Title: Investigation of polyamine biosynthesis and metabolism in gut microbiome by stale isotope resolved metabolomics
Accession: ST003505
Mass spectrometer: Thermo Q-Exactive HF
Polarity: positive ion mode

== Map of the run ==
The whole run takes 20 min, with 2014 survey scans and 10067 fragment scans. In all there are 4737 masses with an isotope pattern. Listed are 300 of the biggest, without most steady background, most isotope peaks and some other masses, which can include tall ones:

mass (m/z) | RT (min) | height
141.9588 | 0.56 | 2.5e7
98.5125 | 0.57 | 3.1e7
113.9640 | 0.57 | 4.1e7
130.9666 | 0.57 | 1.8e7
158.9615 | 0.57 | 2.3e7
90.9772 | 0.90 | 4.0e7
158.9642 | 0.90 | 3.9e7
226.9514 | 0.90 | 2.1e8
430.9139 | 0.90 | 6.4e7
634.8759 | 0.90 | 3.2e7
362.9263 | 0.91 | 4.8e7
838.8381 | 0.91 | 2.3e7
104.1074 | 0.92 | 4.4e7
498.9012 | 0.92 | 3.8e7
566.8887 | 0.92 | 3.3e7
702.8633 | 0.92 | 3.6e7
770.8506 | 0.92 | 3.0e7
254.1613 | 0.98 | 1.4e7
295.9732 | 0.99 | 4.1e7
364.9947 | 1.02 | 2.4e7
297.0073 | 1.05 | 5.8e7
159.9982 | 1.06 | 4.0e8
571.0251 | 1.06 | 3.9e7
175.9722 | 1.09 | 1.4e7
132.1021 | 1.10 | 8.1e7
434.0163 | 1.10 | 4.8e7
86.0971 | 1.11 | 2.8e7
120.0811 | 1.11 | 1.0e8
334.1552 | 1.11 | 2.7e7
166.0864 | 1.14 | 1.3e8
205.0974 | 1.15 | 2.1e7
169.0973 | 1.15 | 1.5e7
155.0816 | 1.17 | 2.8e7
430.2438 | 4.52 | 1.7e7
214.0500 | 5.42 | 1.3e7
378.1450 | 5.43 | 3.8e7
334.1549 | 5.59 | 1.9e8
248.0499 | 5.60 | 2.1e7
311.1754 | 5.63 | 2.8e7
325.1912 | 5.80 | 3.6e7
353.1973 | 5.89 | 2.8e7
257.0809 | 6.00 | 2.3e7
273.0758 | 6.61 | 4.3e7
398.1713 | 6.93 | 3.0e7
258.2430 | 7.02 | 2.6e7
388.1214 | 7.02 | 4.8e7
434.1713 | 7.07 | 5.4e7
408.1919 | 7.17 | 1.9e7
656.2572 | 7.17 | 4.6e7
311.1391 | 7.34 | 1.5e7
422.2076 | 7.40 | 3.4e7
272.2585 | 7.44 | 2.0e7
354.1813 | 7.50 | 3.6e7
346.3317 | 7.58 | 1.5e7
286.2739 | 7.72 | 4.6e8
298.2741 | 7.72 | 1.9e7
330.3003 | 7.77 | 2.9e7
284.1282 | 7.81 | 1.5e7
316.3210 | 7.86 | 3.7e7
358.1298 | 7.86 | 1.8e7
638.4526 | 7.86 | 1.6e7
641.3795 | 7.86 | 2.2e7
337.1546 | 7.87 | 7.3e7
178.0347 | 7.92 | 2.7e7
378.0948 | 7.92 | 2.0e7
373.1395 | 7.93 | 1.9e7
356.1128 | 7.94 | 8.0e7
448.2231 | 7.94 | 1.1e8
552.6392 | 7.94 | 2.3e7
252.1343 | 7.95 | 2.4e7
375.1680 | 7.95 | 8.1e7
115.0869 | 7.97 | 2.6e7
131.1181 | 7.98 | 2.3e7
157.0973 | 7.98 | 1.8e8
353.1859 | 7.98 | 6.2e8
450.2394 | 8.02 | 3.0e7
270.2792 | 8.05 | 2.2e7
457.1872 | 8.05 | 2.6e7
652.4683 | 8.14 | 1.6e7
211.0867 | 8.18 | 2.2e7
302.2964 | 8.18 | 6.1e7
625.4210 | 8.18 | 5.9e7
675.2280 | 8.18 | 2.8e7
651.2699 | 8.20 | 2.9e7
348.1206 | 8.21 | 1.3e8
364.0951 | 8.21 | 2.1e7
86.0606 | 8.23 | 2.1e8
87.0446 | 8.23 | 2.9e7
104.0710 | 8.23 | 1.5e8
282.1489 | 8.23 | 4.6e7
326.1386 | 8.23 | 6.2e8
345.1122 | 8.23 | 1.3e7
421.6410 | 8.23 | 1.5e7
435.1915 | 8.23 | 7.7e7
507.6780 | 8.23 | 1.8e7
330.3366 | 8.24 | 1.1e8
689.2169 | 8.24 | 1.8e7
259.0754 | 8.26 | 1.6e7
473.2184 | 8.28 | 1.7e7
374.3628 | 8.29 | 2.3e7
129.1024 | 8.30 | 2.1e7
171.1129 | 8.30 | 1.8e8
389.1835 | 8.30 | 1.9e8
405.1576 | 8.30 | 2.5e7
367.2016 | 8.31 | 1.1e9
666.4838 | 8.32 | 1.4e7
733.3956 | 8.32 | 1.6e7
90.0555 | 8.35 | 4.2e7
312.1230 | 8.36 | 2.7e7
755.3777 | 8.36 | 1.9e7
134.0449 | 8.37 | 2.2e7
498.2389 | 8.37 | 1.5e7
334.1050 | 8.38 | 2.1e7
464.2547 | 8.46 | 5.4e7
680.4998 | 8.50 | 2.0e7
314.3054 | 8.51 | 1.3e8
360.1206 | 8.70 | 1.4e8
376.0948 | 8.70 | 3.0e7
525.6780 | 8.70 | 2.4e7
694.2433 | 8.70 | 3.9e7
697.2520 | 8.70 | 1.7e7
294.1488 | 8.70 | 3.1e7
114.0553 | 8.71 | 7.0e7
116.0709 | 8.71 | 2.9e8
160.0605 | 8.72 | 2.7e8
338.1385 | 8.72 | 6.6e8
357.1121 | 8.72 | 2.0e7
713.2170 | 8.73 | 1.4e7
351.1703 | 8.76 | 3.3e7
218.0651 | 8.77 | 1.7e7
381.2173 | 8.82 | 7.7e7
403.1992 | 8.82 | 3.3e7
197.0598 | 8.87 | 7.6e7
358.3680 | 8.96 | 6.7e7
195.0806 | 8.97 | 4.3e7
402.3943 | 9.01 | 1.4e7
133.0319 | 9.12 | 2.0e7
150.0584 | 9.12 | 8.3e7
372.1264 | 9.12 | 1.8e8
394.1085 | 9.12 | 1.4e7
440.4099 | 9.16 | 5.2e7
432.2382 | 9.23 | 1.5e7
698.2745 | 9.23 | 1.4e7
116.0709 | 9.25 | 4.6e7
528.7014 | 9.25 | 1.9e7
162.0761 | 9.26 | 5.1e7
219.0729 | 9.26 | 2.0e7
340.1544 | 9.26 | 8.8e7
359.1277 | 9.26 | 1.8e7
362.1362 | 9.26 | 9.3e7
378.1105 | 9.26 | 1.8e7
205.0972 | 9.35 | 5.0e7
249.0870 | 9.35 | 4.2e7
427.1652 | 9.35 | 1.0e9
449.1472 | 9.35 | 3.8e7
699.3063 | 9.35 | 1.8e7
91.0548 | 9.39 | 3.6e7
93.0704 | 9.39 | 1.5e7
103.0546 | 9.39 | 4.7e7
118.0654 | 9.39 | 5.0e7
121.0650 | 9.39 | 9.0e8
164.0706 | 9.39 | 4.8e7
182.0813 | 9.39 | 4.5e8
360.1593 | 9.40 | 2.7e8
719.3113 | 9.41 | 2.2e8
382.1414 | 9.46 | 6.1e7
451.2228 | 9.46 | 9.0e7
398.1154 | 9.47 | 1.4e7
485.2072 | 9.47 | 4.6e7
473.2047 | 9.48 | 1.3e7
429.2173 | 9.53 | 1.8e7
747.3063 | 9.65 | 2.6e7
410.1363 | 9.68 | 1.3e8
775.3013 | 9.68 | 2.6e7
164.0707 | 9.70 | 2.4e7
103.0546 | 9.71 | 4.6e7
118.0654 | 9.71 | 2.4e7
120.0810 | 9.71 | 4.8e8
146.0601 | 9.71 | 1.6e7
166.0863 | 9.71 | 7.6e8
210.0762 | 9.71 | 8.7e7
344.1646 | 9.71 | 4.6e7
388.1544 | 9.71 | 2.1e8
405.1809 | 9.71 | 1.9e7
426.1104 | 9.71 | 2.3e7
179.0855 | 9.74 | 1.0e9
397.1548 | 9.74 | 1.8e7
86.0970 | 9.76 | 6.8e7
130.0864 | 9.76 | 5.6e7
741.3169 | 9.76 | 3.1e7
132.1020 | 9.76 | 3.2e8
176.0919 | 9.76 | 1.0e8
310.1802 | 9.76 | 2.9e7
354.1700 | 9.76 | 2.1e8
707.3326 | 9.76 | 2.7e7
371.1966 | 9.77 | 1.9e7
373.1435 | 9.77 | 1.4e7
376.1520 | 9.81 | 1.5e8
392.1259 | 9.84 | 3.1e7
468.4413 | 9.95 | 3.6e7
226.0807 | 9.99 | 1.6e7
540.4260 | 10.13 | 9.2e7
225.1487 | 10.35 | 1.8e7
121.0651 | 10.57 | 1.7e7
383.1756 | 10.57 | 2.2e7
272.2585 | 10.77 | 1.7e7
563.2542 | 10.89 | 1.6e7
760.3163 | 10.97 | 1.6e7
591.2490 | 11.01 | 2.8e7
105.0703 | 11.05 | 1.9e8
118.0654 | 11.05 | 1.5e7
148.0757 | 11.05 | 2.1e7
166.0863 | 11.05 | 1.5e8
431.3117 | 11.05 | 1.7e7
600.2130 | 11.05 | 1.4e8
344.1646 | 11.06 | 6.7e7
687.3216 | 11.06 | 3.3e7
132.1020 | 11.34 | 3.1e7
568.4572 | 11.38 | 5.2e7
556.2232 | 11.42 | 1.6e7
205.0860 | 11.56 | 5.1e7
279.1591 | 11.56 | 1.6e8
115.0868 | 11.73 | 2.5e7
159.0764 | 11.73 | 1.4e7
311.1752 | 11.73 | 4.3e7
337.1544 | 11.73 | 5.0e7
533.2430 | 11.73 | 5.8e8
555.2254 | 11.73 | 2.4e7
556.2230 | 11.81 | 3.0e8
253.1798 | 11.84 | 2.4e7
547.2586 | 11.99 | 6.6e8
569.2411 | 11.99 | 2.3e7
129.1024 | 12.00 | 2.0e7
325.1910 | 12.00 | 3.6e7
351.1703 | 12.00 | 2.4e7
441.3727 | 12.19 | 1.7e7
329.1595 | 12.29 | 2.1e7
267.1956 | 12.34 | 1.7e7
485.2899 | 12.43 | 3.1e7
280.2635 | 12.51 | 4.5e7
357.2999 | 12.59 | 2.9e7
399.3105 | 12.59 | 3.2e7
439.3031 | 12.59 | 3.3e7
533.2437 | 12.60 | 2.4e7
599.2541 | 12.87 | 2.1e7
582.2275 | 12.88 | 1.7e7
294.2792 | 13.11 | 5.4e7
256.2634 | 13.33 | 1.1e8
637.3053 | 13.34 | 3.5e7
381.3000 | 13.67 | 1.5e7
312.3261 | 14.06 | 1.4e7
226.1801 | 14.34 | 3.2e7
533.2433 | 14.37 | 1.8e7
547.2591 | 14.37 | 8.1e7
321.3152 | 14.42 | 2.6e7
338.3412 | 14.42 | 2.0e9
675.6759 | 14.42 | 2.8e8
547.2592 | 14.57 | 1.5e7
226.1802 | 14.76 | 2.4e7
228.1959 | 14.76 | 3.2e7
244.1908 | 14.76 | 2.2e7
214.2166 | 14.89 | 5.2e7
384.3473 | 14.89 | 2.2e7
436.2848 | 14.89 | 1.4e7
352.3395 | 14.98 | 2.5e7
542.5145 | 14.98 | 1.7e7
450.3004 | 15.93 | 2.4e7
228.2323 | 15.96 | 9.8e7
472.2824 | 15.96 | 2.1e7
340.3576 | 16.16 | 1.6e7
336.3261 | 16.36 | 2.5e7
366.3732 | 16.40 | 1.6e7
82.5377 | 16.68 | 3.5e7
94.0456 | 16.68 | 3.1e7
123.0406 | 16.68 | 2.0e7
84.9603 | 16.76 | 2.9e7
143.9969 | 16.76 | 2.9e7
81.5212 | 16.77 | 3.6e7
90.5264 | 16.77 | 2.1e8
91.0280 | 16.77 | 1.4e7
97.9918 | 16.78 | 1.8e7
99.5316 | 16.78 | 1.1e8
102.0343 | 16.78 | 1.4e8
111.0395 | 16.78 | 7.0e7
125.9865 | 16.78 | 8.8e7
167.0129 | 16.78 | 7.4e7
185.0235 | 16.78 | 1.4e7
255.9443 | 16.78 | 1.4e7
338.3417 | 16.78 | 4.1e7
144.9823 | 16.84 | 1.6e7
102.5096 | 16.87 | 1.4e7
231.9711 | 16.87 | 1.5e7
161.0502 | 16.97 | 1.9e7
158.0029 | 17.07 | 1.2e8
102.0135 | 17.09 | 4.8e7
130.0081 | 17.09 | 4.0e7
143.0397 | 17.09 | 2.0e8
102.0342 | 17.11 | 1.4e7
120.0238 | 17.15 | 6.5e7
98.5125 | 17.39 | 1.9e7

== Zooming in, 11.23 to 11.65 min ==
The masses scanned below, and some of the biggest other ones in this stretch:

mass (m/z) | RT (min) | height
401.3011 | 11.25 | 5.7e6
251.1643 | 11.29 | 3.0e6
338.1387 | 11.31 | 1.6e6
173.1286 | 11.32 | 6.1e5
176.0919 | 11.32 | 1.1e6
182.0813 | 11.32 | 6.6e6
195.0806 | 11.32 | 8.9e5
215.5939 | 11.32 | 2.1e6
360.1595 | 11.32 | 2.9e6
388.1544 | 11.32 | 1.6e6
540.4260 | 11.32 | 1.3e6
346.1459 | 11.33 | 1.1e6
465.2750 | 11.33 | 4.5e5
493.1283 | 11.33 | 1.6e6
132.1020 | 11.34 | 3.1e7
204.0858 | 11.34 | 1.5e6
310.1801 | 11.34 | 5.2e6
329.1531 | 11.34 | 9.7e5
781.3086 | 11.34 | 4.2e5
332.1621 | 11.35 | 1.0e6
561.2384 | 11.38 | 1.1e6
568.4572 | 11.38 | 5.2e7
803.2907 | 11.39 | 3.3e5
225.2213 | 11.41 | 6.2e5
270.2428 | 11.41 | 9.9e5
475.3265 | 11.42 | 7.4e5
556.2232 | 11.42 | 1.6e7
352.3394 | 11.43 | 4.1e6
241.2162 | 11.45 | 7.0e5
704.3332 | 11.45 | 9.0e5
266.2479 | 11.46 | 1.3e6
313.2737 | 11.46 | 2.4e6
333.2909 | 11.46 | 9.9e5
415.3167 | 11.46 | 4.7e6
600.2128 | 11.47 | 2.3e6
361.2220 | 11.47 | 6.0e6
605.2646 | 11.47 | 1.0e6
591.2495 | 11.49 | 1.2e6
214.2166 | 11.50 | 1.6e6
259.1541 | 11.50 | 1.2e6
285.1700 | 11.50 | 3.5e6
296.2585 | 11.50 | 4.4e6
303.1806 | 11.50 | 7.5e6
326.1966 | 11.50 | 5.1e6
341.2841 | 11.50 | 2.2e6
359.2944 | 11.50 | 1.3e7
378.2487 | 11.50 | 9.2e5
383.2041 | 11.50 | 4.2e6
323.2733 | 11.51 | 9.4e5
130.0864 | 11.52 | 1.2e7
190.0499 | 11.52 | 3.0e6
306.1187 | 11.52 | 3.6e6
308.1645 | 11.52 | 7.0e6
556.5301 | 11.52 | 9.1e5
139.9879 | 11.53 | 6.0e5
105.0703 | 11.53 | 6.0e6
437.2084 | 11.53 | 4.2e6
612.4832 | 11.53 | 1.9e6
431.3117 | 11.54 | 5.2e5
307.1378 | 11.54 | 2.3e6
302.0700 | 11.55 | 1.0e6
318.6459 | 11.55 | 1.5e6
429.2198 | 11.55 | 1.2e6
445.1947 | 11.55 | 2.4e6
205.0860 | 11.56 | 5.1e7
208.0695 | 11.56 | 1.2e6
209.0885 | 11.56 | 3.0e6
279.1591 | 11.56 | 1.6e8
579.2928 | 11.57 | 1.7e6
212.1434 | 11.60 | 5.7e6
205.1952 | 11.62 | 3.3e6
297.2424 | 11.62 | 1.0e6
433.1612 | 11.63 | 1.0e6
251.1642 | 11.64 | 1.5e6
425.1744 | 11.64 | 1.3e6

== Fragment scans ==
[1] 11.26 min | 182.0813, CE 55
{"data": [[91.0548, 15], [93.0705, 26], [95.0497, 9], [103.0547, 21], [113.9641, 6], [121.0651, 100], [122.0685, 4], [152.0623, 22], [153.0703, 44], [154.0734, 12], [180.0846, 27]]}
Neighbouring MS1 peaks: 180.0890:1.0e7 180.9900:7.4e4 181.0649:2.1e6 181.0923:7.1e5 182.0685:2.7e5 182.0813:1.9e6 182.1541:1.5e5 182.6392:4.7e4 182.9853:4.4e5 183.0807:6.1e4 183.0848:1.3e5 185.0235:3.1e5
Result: The ion is C9H12NO3+. Estimated probability 1.00.

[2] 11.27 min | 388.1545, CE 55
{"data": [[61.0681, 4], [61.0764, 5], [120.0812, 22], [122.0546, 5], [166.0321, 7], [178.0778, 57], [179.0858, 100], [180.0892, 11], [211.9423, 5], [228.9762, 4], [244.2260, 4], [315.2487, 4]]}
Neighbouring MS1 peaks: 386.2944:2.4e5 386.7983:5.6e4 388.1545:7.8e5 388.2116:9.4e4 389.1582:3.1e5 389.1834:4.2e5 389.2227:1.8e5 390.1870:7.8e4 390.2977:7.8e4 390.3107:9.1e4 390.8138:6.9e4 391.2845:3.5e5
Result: Likely formula C24H21NO4 ([M+H]+, ion C24H22NO4+). Estimated probability 0.98.
Chance of each structure for C24H21NO4 [M+H]+: Fmoc-phenylalanine, O=C(NC(Cc1ccccc1)C(=O)O)OCC1c2ccccc2-c2ccccc21, p=0.50; CN(C(=O)OCC1c2ccccc2-c2ccccc21)C(C(=O)O)c1ccccc1, p=0.05; O=C(NCC(C(=O)O)c1ccccc1)OCC1c2ccccc2-c2ccccc21, p=0.05; not listed, p=0.40

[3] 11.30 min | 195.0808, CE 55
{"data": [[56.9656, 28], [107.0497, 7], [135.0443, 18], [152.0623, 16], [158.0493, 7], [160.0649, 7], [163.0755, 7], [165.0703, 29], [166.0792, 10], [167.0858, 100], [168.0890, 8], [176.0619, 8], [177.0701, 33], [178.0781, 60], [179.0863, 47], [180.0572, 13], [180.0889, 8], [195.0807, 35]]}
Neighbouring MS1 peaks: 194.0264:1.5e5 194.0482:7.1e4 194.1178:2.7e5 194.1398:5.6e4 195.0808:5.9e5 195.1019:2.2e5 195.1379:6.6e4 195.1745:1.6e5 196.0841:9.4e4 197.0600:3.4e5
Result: Precursor loses H2O to 177.0701, CO to 167.0858, CH2O to 165.0703. Likely formula C14H10O ([M+H]+, ion C14H11O+). Estimated probability 0.72.
Chance of each structure for C14H10O [M+H]+: 9-phenanthrol, Oc1cc2ccccc2c2ccccc12, p=0.06; 9,10-epoxy-9,10-dihydrophenanthrene, c1ccc2c(c1)-c1ccccc1C1OC21, p=0.04; 1-Hydroxyphenanthrene, Oc1cccc2c1ccc1ccccc12, p=0.03; not listed, p=0.87

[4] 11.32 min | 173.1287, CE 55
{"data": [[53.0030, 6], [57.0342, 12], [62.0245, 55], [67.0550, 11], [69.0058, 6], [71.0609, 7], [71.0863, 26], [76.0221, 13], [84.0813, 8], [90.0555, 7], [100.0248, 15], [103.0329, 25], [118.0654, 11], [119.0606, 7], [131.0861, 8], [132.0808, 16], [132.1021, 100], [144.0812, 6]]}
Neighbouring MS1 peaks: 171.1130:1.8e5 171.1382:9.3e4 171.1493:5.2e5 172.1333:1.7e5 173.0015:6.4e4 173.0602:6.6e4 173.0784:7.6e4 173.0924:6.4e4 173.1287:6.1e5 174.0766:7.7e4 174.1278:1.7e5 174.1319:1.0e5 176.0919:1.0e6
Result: Fragments: 132.1021 C6H14NO2+, 62.0245 CH4NO2+. Best ion formula, uncertain: C8H17N2O2+. Estimated probability 0.80.

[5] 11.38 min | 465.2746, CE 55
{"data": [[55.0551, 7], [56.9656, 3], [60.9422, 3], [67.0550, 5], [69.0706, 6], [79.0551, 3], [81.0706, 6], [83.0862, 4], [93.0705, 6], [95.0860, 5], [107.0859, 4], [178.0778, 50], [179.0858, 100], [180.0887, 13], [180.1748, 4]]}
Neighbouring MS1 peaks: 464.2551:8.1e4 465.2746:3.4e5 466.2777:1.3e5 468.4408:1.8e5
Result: Peaks explained: 179.0858 C14H11+, 93.0705 C7H9+, 81.0706 C6H9+, 69.0706 C5H9+, 67.0550 C5H7+, 55.0551 C4H7+. Best ion formula, uncertain: C28H37N2O4+. Estimated probability 0.74.

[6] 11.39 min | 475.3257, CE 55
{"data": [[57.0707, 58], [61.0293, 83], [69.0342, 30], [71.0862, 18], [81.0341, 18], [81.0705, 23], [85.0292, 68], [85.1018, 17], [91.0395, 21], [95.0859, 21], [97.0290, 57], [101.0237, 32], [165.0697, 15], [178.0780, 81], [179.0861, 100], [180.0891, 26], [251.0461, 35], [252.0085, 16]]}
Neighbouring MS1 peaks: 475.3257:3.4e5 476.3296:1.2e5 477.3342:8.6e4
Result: Small ions: 101.0237 C4H5O3+, 97.0290 C5H5O2+, 85.0292 C4H5O2+, 61.0293 C2H5O2+, 57.0707 C4H9+.

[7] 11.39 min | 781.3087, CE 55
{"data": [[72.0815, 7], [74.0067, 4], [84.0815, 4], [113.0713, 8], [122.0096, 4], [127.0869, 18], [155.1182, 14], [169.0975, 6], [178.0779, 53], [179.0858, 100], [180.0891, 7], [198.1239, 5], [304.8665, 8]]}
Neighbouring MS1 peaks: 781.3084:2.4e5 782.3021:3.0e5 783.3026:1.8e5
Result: Small ions: 155.1182 C8H15N2O+, 127.0869 C6H11N2O+, 113.0713 C5H9N2O+, 72.0815 C4H10N+.

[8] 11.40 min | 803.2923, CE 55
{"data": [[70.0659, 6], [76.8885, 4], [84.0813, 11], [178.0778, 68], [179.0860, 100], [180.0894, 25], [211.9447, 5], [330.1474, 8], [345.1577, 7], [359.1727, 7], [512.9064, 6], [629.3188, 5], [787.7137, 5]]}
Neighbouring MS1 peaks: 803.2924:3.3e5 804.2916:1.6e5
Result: Small ions: 84.0813 C5H10N+, 70.0659 C4H8N+.

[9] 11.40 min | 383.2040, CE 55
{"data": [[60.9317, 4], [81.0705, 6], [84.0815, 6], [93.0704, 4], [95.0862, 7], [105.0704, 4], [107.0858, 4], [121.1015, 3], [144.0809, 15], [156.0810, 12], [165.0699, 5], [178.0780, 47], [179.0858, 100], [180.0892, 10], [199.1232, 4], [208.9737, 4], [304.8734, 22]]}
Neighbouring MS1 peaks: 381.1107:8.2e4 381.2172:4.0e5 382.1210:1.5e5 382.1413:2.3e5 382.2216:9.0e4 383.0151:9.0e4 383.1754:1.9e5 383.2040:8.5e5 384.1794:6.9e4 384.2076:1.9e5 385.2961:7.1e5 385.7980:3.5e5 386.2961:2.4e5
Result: Likely Tributyl citrate, CCCCOC(=O)CC(O)(CC(=O)OCCCC)C(=O)OCCCC (C18H32O7, [M+Na]+). Estimated probability 0.71. Class: Carboxylic acids and derivatives. Another ion of the same compound would help confirm this.

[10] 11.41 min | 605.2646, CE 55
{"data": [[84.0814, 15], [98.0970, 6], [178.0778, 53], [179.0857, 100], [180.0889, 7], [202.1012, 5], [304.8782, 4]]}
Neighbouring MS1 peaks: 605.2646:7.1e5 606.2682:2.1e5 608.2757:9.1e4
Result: Tentatively CN(C(=O)OCC1c2ccccc2-c2ccccc21)C(CCCCNC(=O)OCC1c2ccccc2-c2ccccc21)C(=O)O or a related isomer (C37H36N2O6, [M+H]+). Estimated probability 0.51.
Chance of each structure for C37H36N2O6 [M+H]+: CN(C(=O)OCC1c2ccccc2-c2ccccc21)C(CCCCNC(=O)OCC1c2ccccc2-c2ccccc21)C(=O)O, p=0.41; CN(CCCCC(NC(=O)OCC1c2ccccc2-c2ccccc21)C(=O)O)C(=O)OCC1c2ccccc2-c2ccccc21 (in silico), p=0.04; not listed, p=0.55

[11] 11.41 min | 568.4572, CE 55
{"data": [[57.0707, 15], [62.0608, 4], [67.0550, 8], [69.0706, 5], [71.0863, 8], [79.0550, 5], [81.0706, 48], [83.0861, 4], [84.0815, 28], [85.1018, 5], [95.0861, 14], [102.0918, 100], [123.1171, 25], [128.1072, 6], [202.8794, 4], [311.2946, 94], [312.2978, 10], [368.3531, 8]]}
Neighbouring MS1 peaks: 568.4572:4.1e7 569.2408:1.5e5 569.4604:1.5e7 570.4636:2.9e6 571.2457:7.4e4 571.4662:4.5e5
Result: Likely formula C33H61NO6 ([M+H]+, ion C33H62NO6+). Estimated probability 0.75.
Chance of each structure for C33H61NO6 [M+H]+: CCCCCCCCCCCCCCCCCC(=O)OCCN1C(C)(C)CC(OC(=O)CCC(=O)O)CC1(C)C (in silico), p=0.13; not listed, p=0.87

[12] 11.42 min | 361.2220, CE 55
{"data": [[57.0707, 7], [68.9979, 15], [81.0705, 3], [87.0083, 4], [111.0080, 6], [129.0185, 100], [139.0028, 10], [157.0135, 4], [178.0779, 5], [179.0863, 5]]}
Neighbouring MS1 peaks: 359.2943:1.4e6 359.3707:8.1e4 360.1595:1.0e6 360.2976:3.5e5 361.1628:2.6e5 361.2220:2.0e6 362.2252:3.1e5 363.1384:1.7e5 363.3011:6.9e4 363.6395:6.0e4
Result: Comes out with scan 9, and the two masses fit one molecule, C18H32O7, as [M+Na]+ there and [M+H]+ here. Fragment formulas: 129.0185 C5H5O4+, 68.9979 C3HO2+, 57.0707 C4H9+. Likely Tributyl citrate, CCCCOC(=O)CC(O)(CC(=O)OCCCC)C(=O)OCCCC or a close isomer (C18H32O7, [M+H]+). Estimated probability 0.81.
Chance of each structure for C18H32O7 [M+H]+: Tributyl citrate, CCCCOC(=O)CC(O)(CC(=O)OCCCC)C(=O)OCCCC, p=0.37; dibutyl 2-(1-butylperoxyethenyl)-2-hydroxybutanedioate, C=C(OOCCCC)C(O)(CC(=O)OCCCC)C(=O)OCCCC, p=0.08; tris(2-methylpropyl) 2-hydroxypropane-1,2,3-tricarboxylate, CC(C)COC(=O)CC(O)(CC(=O)OCC(C)C)C(=O)OCC(C)C, p=0.04; not listed, p=0.51

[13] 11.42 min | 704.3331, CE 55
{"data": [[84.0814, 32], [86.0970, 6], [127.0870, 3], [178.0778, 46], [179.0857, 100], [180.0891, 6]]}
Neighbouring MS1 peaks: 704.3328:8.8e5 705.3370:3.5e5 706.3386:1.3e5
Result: Best ion formula, uncertain: C42H46N3O7+. Estimated probability 0.72.

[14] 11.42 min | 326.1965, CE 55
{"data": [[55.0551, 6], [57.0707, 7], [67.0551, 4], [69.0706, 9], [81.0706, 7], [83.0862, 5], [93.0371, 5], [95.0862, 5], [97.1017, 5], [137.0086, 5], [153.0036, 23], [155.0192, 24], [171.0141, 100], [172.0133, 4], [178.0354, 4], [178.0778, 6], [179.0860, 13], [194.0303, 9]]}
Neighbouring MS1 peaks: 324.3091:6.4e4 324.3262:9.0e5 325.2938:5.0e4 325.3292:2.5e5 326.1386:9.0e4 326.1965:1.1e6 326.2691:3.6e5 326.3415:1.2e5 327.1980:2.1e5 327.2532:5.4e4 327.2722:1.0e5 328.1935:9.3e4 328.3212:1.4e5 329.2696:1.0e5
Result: Small ions: 97.1017 C7H13+, 95.0862 C7H11+, 83.0862 C6H11+, 81.0706 C6H9+, 69.0706 C5H9+.

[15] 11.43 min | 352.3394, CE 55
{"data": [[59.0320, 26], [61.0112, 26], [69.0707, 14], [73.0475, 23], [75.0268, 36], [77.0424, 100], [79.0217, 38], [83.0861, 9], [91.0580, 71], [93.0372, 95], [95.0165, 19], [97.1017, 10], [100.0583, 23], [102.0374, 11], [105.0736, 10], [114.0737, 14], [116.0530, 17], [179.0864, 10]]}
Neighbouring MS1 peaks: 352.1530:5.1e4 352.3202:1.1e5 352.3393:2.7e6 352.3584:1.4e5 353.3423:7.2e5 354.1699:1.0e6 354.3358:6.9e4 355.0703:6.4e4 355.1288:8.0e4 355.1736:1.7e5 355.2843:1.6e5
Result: Small ions: 97.1017 C7H13+, 83.0861 C6H11+, 69.0707 C5H9+.

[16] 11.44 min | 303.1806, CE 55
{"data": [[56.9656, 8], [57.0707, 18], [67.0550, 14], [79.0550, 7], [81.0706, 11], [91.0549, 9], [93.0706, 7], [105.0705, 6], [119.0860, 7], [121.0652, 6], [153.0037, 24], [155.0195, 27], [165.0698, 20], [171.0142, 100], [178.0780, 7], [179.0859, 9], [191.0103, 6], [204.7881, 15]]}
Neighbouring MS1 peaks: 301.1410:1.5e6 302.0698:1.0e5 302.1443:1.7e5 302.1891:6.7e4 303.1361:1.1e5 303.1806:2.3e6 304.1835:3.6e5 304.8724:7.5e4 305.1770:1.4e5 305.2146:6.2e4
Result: Best ion formula, uncertain: C15H27O6+. The call may need more than this one scan. Much of the strong signal is not assigned to this ion.

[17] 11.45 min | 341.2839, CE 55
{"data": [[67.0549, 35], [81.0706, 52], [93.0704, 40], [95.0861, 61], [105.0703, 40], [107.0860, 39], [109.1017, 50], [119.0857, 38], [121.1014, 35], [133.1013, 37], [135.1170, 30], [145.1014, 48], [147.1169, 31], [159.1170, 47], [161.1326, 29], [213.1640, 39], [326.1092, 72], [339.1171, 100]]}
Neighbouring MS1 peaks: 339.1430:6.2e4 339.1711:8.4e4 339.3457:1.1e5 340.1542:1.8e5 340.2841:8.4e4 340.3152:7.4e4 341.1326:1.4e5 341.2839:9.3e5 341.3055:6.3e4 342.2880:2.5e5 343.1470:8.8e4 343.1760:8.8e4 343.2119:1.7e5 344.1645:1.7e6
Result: Assigned ions: 109.1017 C8H13+, 95.0861 C7H11+, 81.0706 C6H9+. The ion is C24H37O+. Estimated probability 0.96.
Chance of each structure for C24H36O [M+H]+: C#CCC(C)C1CCC2C3CC=C4CC(O)CCC4(C)C3CCC12C, p=0.11; not listed, p=0.89

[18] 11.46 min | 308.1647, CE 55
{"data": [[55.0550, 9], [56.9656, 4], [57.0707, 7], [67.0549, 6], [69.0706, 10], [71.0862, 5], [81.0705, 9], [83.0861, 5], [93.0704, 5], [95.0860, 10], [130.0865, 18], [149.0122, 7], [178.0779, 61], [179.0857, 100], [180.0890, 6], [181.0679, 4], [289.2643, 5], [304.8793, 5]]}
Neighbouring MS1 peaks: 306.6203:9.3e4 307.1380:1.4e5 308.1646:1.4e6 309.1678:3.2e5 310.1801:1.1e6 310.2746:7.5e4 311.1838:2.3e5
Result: Likely formula C20H21NO2 ([M+H]+, ion C20H22NO2+). Estimated probability 0.87. Class: Fluorenes.
Chance of each structure for C20H21NO2 [M+H]+: 9H-fluoren-9-ylmethyl 2-methylpyrrolidine-1-carboxylate, CC1CCCN1C(=O)OCC1c2ccccc2-c2ccccc21, p=0.05; 9H-fluoren-9-ylmethyl piperidine-1-carboxylate, O=C(OCC1c2ccccc2-c2ccccc21)N1CCCCC1, p=0.05; not listed, p=0.90

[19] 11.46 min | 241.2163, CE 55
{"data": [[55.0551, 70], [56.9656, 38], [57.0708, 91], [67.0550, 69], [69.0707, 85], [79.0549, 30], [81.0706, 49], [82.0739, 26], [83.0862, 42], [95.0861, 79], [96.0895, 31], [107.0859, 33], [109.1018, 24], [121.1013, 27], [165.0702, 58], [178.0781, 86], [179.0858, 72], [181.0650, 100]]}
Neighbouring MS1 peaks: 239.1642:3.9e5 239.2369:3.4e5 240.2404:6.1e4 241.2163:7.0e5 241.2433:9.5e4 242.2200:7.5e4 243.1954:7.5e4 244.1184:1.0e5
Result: Peaks explained: 69.0707 C5H9+, 57.0708 C4H9+. Best ion formula, uncertain: C15H29O2+. Estimated probability 0.86.
Chance of each structure for C15H28O2 [M+H]+: Cyclopentadecanolide, O=C1CCCCCCCCCCCCCCO1, p=0.10; not listed, p=0.90

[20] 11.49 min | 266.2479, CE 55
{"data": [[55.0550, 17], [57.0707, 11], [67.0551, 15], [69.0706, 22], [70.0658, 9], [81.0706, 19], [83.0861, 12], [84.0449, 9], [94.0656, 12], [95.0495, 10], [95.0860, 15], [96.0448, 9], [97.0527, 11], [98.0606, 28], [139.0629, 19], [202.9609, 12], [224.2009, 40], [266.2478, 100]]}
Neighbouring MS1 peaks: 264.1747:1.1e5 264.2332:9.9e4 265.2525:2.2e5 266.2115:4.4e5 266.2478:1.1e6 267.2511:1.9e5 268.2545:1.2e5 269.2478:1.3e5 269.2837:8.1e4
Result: Precursor loses C3H6 to 224.2009. Assigned ions: 98.0606 C5H8NO+, 81.0706 C6H9+, 69.0706 C5H9+, 55.0550 C4H7+. The ion is C17H32NO+. Estimated probability 0.94.

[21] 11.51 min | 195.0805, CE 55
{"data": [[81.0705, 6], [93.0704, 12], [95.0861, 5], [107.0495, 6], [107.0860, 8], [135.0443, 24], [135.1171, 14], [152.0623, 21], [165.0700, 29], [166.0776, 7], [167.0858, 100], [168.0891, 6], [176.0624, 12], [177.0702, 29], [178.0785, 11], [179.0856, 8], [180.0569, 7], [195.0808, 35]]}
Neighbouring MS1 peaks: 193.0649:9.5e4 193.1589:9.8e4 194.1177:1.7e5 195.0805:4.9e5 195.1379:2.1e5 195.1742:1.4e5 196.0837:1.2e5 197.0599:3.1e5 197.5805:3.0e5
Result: Precursor loses H2O to 177.0702, CO to 167.0858, CH2O to 165.0700. Peaks explained: 177.0702 C14H9+, 167.0858 C13H11+, 165.0700 C13H9+, 107.0495 C7H7O+. Likely formula C14H10O ([M+H]+, ion C14H11O+). Estimated probability 0.74.
Chance of each structure for C14H10O [M+H]+: 9-phenanthrol, Oc1cc2ccccc2c2ccccc12, p=0.06; 9,10-epoxy-9,10-dihydrophenanthrene, c1ccc2c(c1)-c1ccccc1C1OC21, p=0.04; 1-Hydroxyphenanthrene, Oc1cccc2c1ccc1ccccc12, p=0.03; not listed, p=0.87

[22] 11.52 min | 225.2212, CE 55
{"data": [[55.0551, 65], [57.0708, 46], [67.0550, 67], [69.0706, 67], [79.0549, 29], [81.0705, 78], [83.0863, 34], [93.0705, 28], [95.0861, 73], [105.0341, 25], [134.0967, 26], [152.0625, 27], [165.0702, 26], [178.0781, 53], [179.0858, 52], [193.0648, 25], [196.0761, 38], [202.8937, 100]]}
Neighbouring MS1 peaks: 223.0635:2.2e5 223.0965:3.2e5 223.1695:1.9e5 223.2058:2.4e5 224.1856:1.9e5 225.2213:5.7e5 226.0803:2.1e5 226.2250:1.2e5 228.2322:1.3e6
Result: Fragment formulas: 95.0861 C7H11+, 81.0705 C6H9+. Likely formula C15H28O ([M+H]+, ion C15H29O+).

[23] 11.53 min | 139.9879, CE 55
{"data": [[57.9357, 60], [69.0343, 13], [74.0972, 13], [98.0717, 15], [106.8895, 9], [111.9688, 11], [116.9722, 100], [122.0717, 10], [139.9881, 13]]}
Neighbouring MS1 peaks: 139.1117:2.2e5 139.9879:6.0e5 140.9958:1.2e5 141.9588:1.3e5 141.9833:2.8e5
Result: Reads as inorganic or metal-containing ion. Estimated probability 0.80.

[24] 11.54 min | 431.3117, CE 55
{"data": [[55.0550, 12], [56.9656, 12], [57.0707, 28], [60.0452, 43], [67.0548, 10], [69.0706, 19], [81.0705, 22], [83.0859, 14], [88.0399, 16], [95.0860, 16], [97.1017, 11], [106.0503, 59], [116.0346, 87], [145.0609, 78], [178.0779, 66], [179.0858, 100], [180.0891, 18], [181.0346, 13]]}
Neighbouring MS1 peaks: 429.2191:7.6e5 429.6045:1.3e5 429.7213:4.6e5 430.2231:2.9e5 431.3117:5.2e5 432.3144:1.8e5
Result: Likely formula C22H42N2O6 ([M+H]+, ion C22H43N2O6+). A better scan would help confirm this. Estimated probability 0.93.

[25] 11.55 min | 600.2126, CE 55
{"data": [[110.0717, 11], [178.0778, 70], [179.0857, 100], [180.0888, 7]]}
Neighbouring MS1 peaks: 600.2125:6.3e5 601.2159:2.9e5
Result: Best ion formula, uncertain: C36H30N3O6+. Estimated probability 0.79.

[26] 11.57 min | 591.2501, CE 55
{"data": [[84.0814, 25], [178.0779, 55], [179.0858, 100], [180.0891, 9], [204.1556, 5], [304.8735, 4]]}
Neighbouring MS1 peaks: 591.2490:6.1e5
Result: Best ion formula, uncertain: C36H35N2O6+. Estimated probability 0.87.

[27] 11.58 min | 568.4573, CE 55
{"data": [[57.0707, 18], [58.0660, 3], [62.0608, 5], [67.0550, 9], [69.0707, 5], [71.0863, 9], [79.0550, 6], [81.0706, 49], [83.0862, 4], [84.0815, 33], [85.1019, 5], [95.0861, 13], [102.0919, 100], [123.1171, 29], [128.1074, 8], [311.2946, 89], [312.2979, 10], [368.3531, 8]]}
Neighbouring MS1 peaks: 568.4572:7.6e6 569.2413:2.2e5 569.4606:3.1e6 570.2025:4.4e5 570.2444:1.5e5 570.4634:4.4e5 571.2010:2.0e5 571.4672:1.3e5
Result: Likely formula C33H61NO6 ([M+H]+, ion C33H62NO6+). Estimated probability 0.75.
Chance of each structure for C33H61NO6 [M+H]+: CCCCCCCCCCCCCCCCCC(=O)OCCN1C(C)(C)CC(OC(=O)CCC(=O)O)CC1(C)C (in silico), p=0.13; not listed, p=0.87

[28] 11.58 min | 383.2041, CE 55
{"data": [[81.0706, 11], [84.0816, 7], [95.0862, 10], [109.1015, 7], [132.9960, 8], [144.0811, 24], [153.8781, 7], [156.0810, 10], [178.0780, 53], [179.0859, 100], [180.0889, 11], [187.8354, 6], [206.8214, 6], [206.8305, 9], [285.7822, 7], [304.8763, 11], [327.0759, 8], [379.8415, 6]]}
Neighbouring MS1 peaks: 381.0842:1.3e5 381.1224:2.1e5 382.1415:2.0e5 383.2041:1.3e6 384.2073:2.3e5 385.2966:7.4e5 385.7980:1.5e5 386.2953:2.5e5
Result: Likely Tributyl citrate, CCCCOC(=O)CC(O)(CC(=O)OCCCC)C(=O)OCCCC (C18H32O7, [M+Na]+). Another ion of the same compound would help confirm this. Estimated probability 0.70.

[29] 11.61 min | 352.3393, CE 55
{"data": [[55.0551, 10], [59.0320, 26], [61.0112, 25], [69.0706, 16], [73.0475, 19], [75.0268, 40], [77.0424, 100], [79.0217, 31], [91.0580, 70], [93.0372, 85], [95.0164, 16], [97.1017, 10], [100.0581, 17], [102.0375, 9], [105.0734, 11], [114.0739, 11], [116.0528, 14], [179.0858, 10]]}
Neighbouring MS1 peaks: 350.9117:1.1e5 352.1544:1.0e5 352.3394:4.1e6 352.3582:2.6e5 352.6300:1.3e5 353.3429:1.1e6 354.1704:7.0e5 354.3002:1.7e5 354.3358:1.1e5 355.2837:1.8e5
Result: Small ions: 97.1017 C7H13+, 69.0706 C5H9+.

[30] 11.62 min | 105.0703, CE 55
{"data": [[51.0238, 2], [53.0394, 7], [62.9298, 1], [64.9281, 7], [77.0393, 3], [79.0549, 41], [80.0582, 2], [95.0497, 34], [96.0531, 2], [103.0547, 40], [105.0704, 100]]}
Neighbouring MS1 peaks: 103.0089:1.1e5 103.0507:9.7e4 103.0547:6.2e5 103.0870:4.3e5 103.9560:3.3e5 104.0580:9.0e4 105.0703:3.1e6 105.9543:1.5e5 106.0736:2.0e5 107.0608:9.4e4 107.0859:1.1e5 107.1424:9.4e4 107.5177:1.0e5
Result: The ion is C8H9+.

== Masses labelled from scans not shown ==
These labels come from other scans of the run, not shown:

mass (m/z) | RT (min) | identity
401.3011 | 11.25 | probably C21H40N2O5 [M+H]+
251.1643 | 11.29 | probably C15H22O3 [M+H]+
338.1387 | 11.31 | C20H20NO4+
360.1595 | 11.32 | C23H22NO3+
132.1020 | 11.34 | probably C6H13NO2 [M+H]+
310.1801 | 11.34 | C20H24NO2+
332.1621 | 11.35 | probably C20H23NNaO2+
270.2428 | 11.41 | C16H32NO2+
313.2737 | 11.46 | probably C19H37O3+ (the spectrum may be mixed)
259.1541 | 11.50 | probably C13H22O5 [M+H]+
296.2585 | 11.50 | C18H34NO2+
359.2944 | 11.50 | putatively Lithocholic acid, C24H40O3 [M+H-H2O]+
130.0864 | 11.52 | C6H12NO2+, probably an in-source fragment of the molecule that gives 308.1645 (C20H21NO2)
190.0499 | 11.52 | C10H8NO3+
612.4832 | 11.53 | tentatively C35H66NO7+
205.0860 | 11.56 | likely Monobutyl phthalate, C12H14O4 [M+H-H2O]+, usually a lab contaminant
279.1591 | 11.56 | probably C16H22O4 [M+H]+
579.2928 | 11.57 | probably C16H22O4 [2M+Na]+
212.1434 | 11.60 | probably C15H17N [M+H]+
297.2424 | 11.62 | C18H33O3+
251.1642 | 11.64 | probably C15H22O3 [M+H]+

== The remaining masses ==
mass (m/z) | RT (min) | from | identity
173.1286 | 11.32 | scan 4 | tentatively C8H17N2O2+
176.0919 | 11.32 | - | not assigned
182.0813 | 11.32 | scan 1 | C9H12NO3+
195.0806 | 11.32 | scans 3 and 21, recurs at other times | probably C14H10O [M+H]+ (perhaps background, or a peak's tail)
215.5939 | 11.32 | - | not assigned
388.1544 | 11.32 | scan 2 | probably C24H21NO4 [M+H]+
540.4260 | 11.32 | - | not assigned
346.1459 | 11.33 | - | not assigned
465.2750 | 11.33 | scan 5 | tentatively C28H37N2O4+
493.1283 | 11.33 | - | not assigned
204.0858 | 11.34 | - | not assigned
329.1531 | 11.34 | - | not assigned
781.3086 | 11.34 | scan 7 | not assigned
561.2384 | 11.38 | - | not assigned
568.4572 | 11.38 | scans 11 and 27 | probably C33H61NO6 [M+H]+
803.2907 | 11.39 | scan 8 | not assigned
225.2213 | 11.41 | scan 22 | probably C15H28O [M+H]+
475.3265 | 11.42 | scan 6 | not assigned
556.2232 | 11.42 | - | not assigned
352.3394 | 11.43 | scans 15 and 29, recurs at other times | not assigned (perhaps background, or a peak's tail)
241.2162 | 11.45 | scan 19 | tentatively C15H29O2+
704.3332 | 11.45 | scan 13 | tentatively C42H46N3O7+
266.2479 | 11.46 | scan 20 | C17H32NO+
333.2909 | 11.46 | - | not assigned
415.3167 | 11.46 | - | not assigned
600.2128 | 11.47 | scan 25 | tentatively C36H30N3O6+
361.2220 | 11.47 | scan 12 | likely Tributyl citrate or an isomer, C18H32O7 [M+H]+, usually a lab contaminant
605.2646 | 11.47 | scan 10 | tentatively CN(C(=O)OCC1c2ccccc2-c2ccccc21)C(CCCCNC(=O)OCC1c2ccccc2-c2ccccc21)C(=O)O or an isomer, C37H36N2O6 [M+H]+
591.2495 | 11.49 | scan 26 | tentatively C36H35N2O6+
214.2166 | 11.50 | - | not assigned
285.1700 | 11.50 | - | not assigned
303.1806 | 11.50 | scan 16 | tentatively C15H27O6+ (the spectrum may be mixed)
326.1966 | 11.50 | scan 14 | not assigned
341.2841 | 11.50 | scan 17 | C24H37O+
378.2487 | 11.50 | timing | probably [M+NH4]+ of the molecule that gives 361.2220 (likely Tributyl citrate or an isomer), usually a lab contaminant
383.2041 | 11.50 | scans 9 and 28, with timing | probably [M+Na]+ of the molecule that gives 361.2220 (likely Tributyl citrate or an isomer), usually a lab contaminant
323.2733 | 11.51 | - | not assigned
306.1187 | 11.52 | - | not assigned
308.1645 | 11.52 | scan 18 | probably C20H21NO2 [M+H]+
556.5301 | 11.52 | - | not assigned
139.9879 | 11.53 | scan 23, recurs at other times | probably an inorganic or metal-containing ion (perhaps background, or a peak's tail)
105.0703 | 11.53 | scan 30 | probably C8H9+
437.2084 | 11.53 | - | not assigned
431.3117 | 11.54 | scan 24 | probably C22H42N2O6 [M+H]+
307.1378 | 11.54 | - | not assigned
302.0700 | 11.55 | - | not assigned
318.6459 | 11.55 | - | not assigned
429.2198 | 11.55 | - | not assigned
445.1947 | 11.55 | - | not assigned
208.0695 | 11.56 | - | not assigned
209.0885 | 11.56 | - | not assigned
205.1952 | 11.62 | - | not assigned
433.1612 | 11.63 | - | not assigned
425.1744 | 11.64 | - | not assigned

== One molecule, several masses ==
- At 11.47 min, 3 masses probably come from one molecule, likely Tributyl citrate or an isomer (C18H32O7), usually a lab contaminant: 361.2220 [M+H]+, 383.2041 [M+Na]+ and 378.2487 [M+NH4]+.
- At 11.52 min, 2 masses probably come from one molecule, C20H21NO2: 308.1645 [M+H]+ and 130.0864 fragment.